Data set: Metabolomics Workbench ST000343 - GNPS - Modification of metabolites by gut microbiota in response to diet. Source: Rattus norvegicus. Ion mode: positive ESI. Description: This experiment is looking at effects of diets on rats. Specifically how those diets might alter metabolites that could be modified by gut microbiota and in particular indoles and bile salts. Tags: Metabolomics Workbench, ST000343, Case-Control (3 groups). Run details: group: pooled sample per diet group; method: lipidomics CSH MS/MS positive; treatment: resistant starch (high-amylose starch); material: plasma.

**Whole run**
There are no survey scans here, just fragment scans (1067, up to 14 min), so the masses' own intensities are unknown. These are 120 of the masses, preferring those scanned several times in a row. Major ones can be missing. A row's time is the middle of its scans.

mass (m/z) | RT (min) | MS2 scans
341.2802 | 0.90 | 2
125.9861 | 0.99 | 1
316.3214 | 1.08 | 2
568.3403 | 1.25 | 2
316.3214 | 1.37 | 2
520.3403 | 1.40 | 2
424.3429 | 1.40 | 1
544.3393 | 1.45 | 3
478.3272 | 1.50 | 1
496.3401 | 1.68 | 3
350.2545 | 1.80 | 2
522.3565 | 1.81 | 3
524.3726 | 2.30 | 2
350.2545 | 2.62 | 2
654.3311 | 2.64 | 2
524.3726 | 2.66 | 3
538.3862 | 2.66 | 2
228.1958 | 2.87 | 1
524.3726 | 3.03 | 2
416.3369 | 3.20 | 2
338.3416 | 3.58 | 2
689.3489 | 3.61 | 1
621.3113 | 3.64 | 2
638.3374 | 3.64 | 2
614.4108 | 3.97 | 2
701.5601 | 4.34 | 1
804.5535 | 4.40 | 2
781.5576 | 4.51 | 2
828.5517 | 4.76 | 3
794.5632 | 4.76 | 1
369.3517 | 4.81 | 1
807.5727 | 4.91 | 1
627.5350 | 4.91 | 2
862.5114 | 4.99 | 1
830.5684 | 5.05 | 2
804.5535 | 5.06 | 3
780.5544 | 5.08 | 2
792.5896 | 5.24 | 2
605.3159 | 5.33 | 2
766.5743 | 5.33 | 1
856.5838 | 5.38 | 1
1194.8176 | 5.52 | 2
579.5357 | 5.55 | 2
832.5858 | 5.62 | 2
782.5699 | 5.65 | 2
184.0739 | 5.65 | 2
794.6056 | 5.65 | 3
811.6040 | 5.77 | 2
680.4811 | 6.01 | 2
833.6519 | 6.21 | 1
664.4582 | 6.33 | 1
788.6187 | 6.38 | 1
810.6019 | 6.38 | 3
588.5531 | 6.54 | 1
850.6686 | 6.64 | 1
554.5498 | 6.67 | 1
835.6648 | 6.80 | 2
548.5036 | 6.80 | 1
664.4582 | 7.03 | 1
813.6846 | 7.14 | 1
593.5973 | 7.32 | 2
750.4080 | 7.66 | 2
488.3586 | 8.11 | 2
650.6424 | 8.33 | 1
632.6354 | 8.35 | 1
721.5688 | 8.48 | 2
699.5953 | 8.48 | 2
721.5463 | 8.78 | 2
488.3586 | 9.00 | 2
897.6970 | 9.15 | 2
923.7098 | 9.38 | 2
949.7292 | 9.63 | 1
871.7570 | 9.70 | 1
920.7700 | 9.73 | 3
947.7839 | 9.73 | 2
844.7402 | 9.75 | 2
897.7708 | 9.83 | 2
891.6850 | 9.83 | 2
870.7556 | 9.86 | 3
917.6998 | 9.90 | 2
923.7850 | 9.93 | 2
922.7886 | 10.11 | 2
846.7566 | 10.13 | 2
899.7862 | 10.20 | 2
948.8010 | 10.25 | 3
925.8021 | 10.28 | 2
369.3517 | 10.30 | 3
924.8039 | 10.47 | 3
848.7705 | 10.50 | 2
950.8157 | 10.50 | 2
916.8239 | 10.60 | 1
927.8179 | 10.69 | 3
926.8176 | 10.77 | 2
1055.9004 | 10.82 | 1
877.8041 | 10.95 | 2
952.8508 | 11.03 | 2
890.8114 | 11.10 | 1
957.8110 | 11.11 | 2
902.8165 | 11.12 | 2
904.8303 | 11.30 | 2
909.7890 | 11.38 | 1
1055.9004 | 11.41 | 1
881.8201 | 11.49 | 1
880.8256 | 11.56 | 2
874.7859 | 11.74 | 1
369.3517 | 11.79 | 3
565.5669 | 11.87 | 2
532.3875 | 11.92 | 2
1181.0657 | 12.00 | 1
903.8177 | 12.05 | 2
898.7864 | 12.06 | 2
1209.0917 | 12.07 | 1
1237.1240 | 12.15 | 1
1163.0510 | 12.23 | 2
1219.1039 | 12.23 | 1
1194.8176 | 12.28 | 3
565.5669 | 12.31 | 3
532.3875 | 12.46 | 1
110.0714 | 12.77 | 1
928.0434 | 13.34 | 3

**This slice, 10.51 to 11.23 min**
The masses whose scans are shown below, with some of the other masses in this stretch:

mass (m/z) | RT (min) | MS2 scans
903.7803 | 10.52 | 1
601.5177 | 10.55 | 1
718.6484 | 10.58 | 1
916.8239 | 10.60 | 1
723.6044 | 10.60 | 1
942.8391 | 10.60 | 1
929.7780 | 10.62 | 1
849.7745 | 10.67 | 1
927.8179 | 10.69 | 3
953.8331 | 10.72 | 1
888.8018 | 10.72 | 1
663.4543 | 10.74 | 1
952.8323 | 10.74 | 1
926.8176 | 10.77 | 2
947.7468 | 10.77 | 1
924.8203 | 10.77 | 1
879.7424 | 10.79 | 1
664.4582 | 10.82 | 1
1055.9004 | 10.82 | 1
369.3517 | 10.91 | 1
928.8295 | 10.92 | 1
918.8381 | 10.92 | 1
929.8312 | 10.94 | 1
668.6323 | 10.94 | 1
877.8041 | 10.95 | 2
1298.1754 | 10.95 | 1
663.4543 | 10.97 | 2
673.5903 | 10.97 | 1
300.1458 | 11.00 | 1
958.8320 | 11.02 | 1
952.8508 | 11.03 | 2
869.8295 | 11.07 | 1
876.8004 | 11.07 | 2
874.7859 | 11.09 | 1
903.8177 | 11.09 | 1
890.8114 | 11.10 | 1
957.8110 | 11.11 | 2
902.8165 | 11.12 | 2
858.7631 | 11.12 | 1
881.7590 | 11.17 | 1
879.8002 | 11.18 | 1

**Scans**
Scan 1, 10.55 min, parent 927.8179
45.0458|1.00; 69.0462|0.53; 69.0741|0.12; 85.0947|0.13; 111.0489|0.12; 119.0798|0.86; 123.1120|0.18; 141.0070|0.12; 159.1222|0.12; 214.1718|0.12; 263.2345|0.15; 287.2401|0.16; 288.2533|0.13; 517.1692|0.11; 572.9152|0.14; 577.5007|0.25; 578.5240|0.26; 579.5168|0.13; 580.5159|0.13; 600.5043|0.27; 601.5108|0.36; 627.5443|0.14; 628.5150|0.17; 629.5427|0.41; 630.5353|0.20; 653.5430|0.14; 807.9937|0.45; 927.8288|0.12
Tentative composition C59H108NO6+. The selected precursor is its M+1 isotope peak.

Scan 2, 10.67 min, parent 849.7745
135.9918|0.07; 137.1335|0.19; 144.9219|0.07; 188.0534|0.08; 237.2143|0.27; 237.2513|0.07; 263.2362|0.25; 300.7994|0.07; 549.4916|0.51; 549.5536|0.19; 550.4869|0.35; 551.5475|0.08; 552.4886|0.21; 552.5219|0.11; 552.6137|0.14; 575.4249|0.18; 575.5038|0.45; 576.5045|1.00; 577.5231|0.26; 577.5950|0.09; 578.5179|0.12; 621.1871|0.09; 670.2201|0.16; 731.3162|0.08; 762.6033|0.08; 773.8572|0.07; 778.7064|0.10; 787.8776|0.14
Tentative composition C53H102NO6+. The selected precursor is its M+1 isotope peak.

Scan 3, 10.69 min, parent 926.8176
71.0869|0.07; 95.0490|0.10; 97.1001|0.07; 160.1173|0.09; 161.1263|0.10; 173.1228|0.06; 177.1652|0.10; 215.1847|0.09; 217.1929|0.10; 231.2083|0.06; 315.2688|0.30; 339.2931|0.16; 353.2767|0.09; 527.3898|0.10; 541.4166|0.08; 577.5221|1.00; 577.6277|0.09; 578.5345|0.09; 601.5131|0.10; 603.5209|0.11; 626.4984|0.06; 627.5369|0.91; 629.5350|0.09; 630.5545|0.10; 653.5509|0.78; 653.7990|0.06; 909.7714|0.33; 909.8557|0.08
Ion formula C59H108NO6+; adduct and structure open. Estimated probability 1.00. Class: Glycerolipids.
Peak assignments:
653.5509 C43H73O4+
630.5545 C41H74O4+•
603.5209 C38H69NO4+•
577.6277 C40H81O+
577.5221 C40H67NO+•
97.1001 C7H13+
95.0490 C6H7O+

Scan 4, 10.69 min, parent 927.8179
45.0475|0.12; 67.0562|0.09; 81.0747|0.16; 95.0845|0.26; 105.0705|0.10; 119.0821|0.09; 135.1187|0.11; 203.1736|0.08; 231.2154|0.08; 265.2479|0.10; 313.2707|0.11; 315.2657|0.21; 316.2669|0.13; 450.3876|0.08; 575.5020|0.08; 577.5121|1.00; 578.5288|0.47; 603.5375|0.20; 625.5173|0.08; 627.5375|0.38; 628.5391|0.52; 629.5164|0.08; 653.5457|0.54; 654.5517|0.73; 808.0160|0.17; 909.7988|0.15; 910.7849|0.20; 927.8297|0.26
Ion formula C59H108NO6+; adduct and structure open. The selected precursor is its M+1 isotope peak.

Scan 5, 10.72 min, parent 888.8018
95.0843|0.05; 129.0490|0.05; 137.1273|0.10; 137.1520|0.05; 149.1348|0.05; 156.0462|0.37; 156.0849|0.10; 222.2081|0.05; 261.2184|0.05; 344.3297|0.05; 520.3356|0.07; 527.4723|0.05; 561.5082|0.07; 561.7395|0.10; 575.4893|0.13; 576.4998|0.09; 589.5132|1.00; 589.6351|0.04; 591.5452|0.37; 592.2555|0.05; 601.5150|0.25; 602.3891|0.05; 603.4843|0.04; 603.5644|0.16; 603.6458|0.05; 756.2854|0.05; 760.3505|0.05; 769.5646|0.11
Ion formula C56H106NO6+; adduct and structure open.

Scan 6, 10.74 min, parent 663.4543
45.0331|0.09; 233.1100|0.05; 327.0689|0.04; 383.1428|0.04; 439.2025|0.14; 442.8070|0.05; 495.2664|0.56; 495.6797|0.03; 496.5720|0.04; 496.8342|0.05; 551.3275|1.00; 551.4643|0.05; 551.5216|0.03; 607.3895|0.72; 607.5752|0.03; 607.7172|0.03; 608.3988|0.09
[M+H]+ of C42H63O4P: Tris(2,4-di-tert-butylphenyl)phosphate, CC(C)(C)c1ccc(OP(=O)(Oc2ccc(C(C)(C)C)cc2C(C)(C)C)Oc2ccc(C(C)(C)C)cc2C(C)(C)C)c(C(C)(C)C)c1. Estimated probability 0.91. Class: Organic phosphoric acids and derivatives.
Ranked candidates for C42H63O4P [M+H]+:
Tris(2,4-di-tert-butylphenyl)phosphate, CC(C)(C)c1ccc(OP(=O)(Oc2ccc(C(C)(C)C)cc2C(C)(C)C)Oc2ccc(C(C)(C)C)cc2C(C)(C)C)c(C(C)(C)C)c1, p=0.91
not listed, p=0.09
Peak assignments:
607.3895 C38H56O4P+
551.3275 C34H48O4P+
495.2664 C30H40O4P+
439.2025 C26H32O4P+
45.0331 C2H5O+

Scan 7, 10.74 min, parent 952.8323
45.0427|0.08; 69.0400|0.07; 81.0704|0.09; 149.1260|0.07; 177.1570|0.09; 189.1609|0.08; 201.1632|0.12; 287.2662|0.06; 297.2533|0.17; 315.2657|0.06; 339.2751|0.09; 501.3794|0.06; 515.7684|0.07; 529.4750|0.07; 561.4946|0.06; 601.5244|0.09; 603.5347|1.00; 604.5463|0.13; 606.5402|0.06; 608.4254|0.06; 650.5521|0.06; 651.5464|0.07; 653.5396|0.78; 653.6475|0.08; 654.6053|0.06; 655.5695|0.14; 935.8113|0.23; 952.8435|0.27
Likely formula C61H106O6 ([M+NH4]+, ion C61H110NO6+).

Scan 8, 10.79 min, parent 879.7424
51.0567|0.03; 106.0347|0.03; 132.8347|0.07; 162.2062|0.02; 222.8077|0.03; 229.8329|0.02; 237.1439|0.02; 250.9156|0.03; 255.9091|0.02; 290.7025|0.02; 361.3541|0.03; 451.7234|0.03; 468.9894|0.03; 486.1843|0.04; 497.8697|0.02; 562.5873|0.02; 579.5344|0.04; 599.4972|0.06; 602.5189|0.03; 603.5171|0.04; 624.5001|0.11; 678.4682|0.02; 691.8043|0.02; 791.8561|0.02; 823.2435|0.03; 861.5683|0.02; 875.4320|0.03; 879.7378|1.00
Ion formula C55H100NaO6+; adduct and structure open. This ion alone may not settle the call.

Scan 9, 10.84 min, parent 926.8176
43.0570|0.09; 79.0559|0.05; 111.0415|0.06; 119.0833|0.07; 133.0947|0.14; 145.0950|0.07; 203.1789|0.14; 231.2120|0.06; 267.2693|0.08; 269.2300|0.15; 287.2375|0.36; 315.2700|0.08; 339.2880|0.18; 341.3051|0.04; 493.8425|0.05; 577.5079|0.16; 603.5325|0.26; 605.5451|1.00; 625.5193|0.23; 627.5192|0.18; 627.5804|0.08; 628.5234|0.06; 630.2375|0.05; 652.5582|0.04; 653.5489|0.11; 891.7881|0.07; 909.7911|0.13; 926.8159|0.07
Ion formula C59H108NO6+; adduct and structure open.

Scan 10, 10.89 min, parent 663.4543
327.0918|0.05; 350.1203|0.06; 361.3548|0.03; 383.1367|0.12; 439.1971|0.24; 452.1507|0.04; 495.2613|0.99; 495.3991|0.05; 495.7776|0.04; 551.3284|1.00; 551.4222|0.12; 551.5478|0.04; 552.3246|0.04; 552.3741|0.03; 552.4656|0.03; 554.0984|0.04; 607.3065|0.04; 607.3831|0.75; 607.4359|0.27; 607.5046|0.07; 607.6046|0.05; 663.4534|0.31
Ion formula C42H64O4P+; adduct and structure open. A better scan would help confirm this.

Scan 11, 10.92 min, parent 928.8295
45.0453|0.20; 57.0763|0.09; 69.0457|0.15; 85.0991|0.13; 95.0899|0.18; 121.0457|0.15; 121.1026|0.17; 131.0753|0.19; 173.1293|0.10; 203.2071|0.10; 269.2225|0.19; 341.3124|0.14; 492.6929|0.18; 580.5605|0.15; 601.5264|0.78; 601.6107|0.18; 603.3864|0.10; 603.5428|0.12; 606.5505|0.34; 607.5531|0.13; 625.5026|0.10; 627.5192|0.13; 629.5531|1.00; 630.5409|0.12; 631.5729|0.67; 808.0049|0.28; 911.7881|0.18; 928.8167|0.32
Tentative composition C59H110NO6+. A better scan would help confirm this.

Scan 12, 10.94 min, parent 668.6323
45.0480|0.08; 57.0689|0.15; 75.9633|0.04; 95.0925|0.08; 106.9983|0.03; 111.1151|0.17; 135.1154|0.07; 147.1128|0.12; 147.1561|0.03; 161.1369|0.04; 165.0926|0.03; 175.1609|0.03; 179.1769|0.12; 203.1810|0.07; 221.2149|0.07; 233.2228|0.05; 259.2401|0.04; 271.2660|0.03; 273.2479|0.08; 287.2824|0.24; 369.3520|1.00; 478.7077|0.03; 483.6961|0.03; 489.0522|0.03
CE 18:1, C45H78O2, [M+NH4]+; cholesteryl ester by its class-specific fragments. The chain is known only by its carbons and double bonds.
Peak assignments:
369.3520 C27H45+
57.0689 C4H9+

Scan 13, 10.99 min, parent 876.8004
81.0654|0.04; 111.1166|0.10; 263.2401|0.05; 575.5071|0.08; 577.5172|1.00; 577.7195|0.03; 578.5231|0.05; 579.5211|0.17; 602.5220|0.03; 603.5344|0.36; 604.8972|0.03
[M+NH4]+ of TG 52:2, C55H102O6 (rule-based lipid annotation). Sum composition; the individual chains are not resolved.
Peak assignments:
603.5344 C39H71O4+
577.5172 C37H69O4+
111.1166 C8H15+

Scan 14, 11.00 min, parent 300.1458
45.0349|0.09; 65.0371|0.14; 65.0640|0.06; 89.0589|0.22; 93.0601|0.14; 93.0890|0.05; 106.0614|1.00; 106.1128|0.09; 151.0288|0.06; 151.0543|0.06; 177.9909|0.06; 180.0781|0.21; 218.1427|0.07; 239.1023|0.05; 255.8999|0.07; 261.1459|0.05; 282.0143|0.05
Low-mass fragments fit 151.0543 C12H7+, 89.0589 C4H9O2+. No confident formula. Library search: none.

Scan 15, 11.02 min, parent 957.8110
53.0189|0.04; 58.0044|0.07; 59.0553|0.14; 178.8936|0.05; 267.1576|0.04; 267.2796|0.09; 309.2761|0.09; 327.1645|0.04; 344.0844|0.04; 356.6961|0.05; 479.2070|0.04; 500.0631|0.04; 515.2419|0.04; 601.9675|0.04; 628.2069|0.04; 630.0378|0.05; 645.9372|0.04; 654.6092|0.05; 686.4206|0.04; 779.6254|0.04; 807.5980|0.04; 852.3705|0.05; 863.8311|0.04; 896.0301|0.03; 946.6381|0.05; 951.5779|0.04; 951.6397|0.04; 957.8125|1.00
Tentative composition C60H109O8+.

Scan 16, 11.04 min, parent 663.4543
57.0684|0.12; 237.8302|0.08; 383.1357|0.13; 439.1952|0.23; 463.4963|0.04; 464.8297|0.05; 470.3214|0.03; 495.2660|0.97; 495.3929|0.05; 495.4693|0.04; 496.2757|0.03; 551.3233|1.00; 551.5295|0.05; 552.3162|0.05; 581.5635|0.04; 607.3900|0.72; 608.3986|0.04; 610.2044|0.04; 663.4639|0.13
Ion formula C42H64O4P+; adduct and structure open. A better scan would help confirm this. Estimated probability 0.97.
Peak assignments:
607.3900 C38H56O4P+
495.3929 C30H56O3P+
495.2660 C30H40O4P+

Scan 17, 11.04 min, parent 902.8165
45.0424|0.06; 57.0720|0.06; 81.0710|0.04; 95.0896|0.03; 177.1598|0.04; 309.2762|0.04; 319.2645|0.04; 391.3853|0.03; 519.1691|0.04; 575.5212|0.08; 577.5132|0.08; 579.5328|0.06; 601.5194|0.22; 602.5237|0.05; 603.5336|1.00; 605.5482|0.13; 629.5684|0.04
Lipid: TG 54:3 (C57H104O6, [M+NH4]+). Sum composition; the individual chains are not resolved.
Peak assignments:
629.5684 C38H77O6+
605.5482 C39H73O4+
603.5336 C39H71O4+
601.5194 C39H69O4+
579.5328 C37H71O4+
575.5212 C34H71O6+

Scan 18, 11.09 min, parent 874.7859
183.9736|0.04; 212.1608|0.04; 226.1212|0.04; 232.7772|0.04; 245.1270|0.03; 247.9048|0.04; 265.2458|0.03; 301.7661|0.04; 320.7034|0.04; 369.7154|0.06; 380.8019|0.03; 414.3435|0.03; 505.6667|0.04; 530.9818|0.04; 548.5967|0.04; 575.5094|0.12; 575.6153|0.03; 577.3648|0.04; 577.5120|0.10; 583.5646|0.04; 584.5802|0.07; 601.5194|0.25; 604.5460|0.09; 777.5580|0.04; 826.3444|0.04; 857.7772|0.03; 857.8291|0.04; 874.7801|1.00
Ion formula C55H104NO6+; adduct and structure open.

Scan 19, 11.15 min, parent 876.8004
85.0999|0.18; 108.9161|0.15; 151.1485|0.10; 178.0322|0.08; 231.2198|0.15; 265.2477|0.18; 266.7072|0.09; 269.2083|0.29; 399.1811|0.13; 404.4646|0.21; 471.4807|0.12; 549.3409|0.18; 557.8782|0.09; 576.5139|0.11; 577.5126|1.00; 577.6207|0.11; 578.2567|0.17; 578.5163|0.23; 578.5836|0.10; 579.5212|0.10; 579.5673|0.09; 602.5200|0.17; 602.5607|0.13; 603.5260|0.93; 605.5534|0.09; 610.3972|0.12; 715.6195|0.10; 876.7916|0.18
Tentative composition C55H106NO6+.

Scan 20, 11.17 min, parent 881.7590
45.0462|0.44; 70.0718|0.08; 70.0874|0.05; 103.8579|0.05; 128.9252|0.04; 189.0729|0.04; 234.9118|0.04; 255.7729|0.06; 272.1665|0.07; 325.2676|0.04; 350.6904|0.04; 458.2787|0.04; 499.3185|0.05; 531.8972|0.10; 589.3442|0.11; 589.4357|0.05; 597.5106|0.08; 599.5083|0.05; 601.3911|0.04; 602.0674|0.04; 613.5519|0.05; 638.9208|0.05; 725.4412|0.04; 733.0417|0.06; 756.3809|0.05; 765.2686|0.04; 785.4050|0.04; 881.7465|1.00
Tentative composition C55H102NaO6+. This ion alone may not settle the call.

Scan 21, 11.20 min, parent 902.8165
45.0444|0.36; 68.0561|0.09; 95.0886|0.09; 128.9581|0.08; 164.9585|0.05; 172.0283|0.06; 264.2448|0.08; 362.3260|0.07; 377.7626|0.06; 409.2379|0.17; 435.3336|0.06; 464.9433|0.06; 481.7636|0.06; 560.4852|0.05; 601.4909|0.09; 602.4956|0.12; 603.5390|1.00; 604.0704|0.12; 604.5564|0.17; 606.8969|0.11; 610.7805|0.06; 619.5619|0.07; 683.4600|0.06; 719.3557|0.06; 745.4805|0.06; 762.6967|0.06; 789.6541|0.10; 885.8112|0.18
Ion formula C57H108NO6+; adduct and structure open. Estimated probability 1.00. Class: Glycerolipids.
Peak assignments:
885.8112 C57H107NO5+•
762.6967 C48H92NO5+
619.5619 C40H75O4+
560.4852 C32H66NO6+
362.3260 C20H44NO4+

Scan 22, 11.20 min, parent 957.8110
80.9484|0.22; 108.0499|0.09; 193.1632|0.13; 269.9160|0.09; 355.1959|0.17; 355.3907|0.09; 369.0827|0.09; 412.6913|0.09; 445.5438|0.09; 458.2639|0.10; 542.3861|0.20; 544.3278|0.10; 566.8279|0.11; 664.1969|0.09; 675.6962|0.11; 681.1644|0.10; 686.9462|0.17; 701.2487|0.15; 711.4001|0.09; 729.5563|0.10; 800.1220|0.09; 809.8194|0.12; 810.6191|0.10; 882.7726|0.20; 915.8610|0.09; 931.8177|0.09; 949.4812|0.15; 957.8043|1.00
Tentative composition C60H109O8+. Much of the strong signal is not assigned to this ion.

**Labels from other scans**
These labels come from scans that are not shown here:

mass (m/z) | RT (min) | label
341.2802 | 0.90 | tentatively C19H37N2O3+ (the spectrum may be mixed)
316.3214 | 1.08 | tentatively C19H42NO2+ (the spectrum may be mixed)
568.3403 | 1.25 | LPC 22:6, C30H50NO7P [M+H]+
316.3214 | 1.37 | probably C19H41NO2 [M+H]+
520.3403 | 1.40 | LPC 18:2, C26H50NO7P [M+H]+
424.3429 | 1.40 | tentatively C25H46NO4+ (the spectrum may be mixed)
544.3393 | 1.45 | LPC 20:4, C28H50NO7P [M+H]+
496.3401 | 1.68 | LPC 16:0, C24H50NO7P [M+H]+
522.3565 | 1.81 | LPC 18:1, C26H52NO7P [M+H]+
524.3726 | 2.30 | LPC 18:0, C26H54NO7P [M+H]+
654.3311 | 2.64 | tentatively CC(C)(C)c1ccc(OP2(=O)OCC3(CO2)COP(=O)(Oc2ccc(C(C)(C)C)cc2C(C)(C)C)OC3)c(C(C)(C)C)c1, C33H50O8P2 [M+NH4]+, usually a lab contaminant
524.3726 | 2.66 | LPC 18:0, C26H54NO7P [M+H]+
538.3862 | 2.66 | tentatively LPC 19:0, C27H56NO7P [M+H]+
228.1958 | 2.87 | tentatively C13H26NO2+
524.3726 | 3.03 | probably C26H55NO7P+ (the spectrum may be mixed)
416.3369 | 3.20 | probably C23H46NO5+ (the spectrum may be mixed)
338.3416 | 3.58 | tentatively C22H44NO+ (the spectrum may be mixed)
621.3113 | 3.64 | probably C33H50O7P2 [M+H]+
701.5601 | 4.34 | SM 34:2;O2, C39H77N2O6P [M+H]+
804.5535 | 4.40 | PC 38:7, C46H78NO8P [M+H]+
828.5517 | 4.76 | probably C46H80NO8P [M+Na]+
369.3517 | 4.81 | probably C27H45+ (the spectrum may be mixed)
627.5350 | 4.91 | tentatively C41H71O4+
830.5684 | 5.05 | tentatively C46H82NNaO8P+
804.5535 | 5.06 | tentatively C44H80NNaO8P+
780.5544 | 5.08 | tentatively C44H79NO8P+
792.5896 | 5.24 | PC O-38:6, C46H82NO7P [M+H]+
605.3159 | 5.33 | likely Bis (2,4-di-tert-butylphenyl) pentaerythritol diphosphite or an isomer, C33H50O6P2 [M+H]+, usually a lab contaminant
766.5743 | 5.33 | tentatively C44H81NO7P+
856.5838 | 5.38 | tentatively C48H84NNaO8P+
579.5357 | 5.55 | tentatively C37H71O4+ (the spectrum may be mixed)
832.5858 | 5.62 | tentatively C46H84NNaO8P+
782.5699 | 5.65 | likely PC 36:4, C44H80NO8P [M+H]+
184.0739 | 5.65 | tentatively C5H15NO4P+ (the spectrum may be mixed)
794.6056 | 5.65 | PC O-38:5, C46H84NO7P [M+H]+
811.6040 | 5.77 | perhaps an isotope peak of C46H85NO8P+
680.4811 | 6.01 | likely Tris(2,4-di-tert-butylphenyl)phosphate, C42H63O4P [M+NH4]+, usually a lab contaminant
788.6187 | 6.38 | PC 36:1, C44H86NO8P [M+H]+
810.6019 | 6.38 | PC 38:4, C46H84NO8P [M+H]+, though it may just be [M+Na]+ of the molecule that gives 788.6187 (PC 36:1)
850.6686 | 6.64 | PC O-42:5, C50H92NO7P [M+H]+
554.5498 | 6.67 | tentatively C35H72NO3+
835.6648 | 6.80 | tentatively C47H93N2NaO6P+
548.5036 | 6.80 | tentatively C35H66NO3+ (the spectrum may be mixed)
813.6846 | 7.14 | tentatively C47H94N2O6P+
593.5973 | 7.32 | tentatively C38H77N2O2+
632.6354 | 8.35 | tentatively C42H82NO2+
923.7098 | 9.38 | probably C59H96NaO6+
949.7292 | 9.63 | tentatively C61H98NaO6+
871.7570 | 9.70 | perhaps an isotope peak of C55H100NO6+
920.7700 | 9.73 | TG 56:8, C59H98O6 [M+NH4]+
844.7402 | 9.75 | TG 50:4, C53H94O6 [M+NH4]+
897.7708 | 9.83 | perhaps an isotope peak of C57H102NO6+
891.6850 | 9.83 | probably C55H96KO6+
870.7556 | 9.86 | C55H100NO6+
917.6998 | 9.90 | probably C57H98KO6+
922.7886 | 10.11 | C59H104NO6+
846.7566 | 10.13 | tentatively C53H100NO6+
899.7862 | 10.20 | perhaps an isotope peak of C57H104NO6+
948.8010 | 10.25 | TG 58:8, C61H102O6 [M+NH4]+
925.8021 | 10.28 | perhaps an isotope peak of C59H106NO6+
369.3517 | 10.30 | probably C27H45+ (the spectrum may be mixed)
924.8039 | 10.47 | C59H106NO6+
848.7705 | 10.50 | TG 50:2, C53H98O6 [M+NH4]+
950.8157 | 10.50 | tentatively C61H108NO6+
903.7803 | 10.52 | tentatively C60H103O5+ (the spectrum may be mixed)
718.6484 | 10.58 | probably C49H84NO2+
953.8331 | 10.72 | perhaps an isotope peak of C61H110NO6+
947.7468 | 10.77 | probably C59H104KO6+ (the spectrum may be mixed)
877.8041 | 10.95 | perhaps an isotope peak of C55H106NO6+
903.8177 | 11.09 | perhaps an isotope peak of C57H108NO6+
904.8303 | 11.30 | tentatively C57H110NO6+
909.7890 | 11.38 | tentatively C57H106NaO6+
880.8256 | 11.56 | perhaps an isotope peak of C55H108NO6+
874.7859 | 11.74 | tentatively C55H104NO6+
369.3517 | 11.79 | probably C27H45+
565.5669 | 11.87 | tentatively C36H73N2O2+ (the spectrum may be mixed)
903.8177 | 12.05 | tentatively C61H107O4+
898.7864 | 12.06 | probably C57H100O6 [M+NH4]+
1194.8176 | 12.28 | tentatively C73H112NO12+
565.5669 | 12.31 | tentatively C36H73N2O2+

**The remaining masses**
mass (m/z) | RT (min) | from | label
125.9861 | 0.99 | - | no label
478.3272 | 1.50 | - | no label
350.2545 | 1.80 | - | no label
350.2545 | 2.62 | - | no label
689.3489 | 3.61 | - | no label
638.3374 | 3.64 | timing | probably [M+NH4]+ of the molecule that gives 621.3113 (C33H50O7P2)
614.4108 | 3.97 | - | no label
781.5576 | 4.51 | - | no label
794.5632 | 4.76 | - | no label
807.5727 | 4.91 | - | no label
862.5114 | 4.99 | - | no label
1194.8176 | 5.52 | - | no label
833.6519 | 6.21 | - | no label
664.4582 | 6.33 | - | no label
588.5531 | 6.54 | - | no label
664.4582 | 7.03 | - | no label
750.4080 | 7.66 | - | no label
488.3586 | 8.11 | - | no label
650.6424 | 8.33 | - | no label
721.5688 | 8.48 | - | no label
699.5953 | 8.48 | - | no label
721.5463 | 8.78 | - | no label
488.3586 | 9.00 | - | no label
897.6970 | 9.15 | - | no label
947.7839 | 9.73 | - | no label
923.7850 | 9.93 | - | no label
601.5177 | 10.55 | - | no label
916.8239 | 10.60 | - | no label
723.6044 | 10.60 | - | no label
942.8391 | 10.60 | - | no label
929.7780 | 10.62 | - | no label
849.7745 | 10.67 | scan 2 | perhaps an isotope peak of C53H102NO6+
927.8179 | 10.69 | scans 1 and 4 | perhaps an isotope peak of C59H108NO6+
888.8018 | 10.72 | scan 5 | probably C56H106NO6+
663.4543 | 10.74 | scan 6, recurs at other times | Tris(2,4-di-tert-butylphenyl)phosphate, C42H63O4P [M+H]+, usually a lab contaminant (perhaps background, or a peak's tail)
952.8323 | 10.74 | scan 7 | probably C61H106O6 [M+NH4]+
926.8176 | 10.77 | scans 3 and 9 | C59H108NO6+
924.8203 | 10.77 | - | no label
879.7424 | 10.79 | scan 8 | probably C55H100NaO6+
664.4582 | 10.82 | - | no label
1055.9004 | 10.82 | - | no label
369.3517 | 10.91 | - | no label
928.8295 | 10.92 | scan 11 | tentatively C59H110NO6+
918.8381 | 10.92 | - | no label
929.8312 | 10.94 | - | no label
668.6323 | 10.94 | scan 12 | CE 18:1, C45H78O2 [M+NH4]+
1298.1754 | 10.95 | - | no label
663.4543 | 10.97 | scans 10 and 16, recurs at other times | probably C42H64O4P+ (perhaps background, or a peak's tail)
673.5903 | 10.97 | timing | probably [M+Na]+ of the molecule that gives 668.6323 (CE 18:1)
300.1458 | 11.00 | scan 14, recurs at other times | no label (perhaps background, or a peak's tail)
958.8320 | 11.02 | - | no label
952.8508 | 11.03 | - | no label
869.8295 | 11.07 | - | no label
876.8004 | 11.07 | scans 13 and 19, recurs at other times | TG 52:2, C55H102O6 [M+NH4]+ (perhaps background, or a peak's tail)
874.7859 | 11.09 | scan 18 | probably C55H104NO6+
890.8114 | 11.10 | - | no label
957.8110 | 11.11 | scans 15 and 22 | tentatively C60H109O8+
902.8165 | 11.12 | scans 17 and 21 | TG 54:3, C57H104O6 [M+NH4]+
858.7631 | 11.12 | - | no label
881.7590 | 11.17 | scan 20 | tentatively C55H102NaO6+
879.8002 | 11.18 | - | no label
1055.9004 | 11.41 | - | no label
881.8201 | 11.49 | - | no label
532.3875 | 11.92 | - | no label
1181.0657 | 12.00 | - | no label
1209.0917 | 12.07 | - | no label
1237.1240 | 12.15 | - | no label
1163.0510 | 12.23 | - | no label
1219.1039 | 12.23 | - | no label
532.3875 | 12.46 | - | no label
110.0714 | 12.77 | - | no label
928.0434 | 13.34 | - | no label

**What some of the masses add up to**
- At 3.64 min, 2 masses probably come from one molecule, C33H50O7P2: 621.3113 [M+H]+ and 638.3374 [M+NH4]+.
- At 10.94 min, 2 masses probably come from one molecule, CE 18:1 (C45H78O2): 668.6323 [M+NH4]+ and 673.5903 [M+Na]+.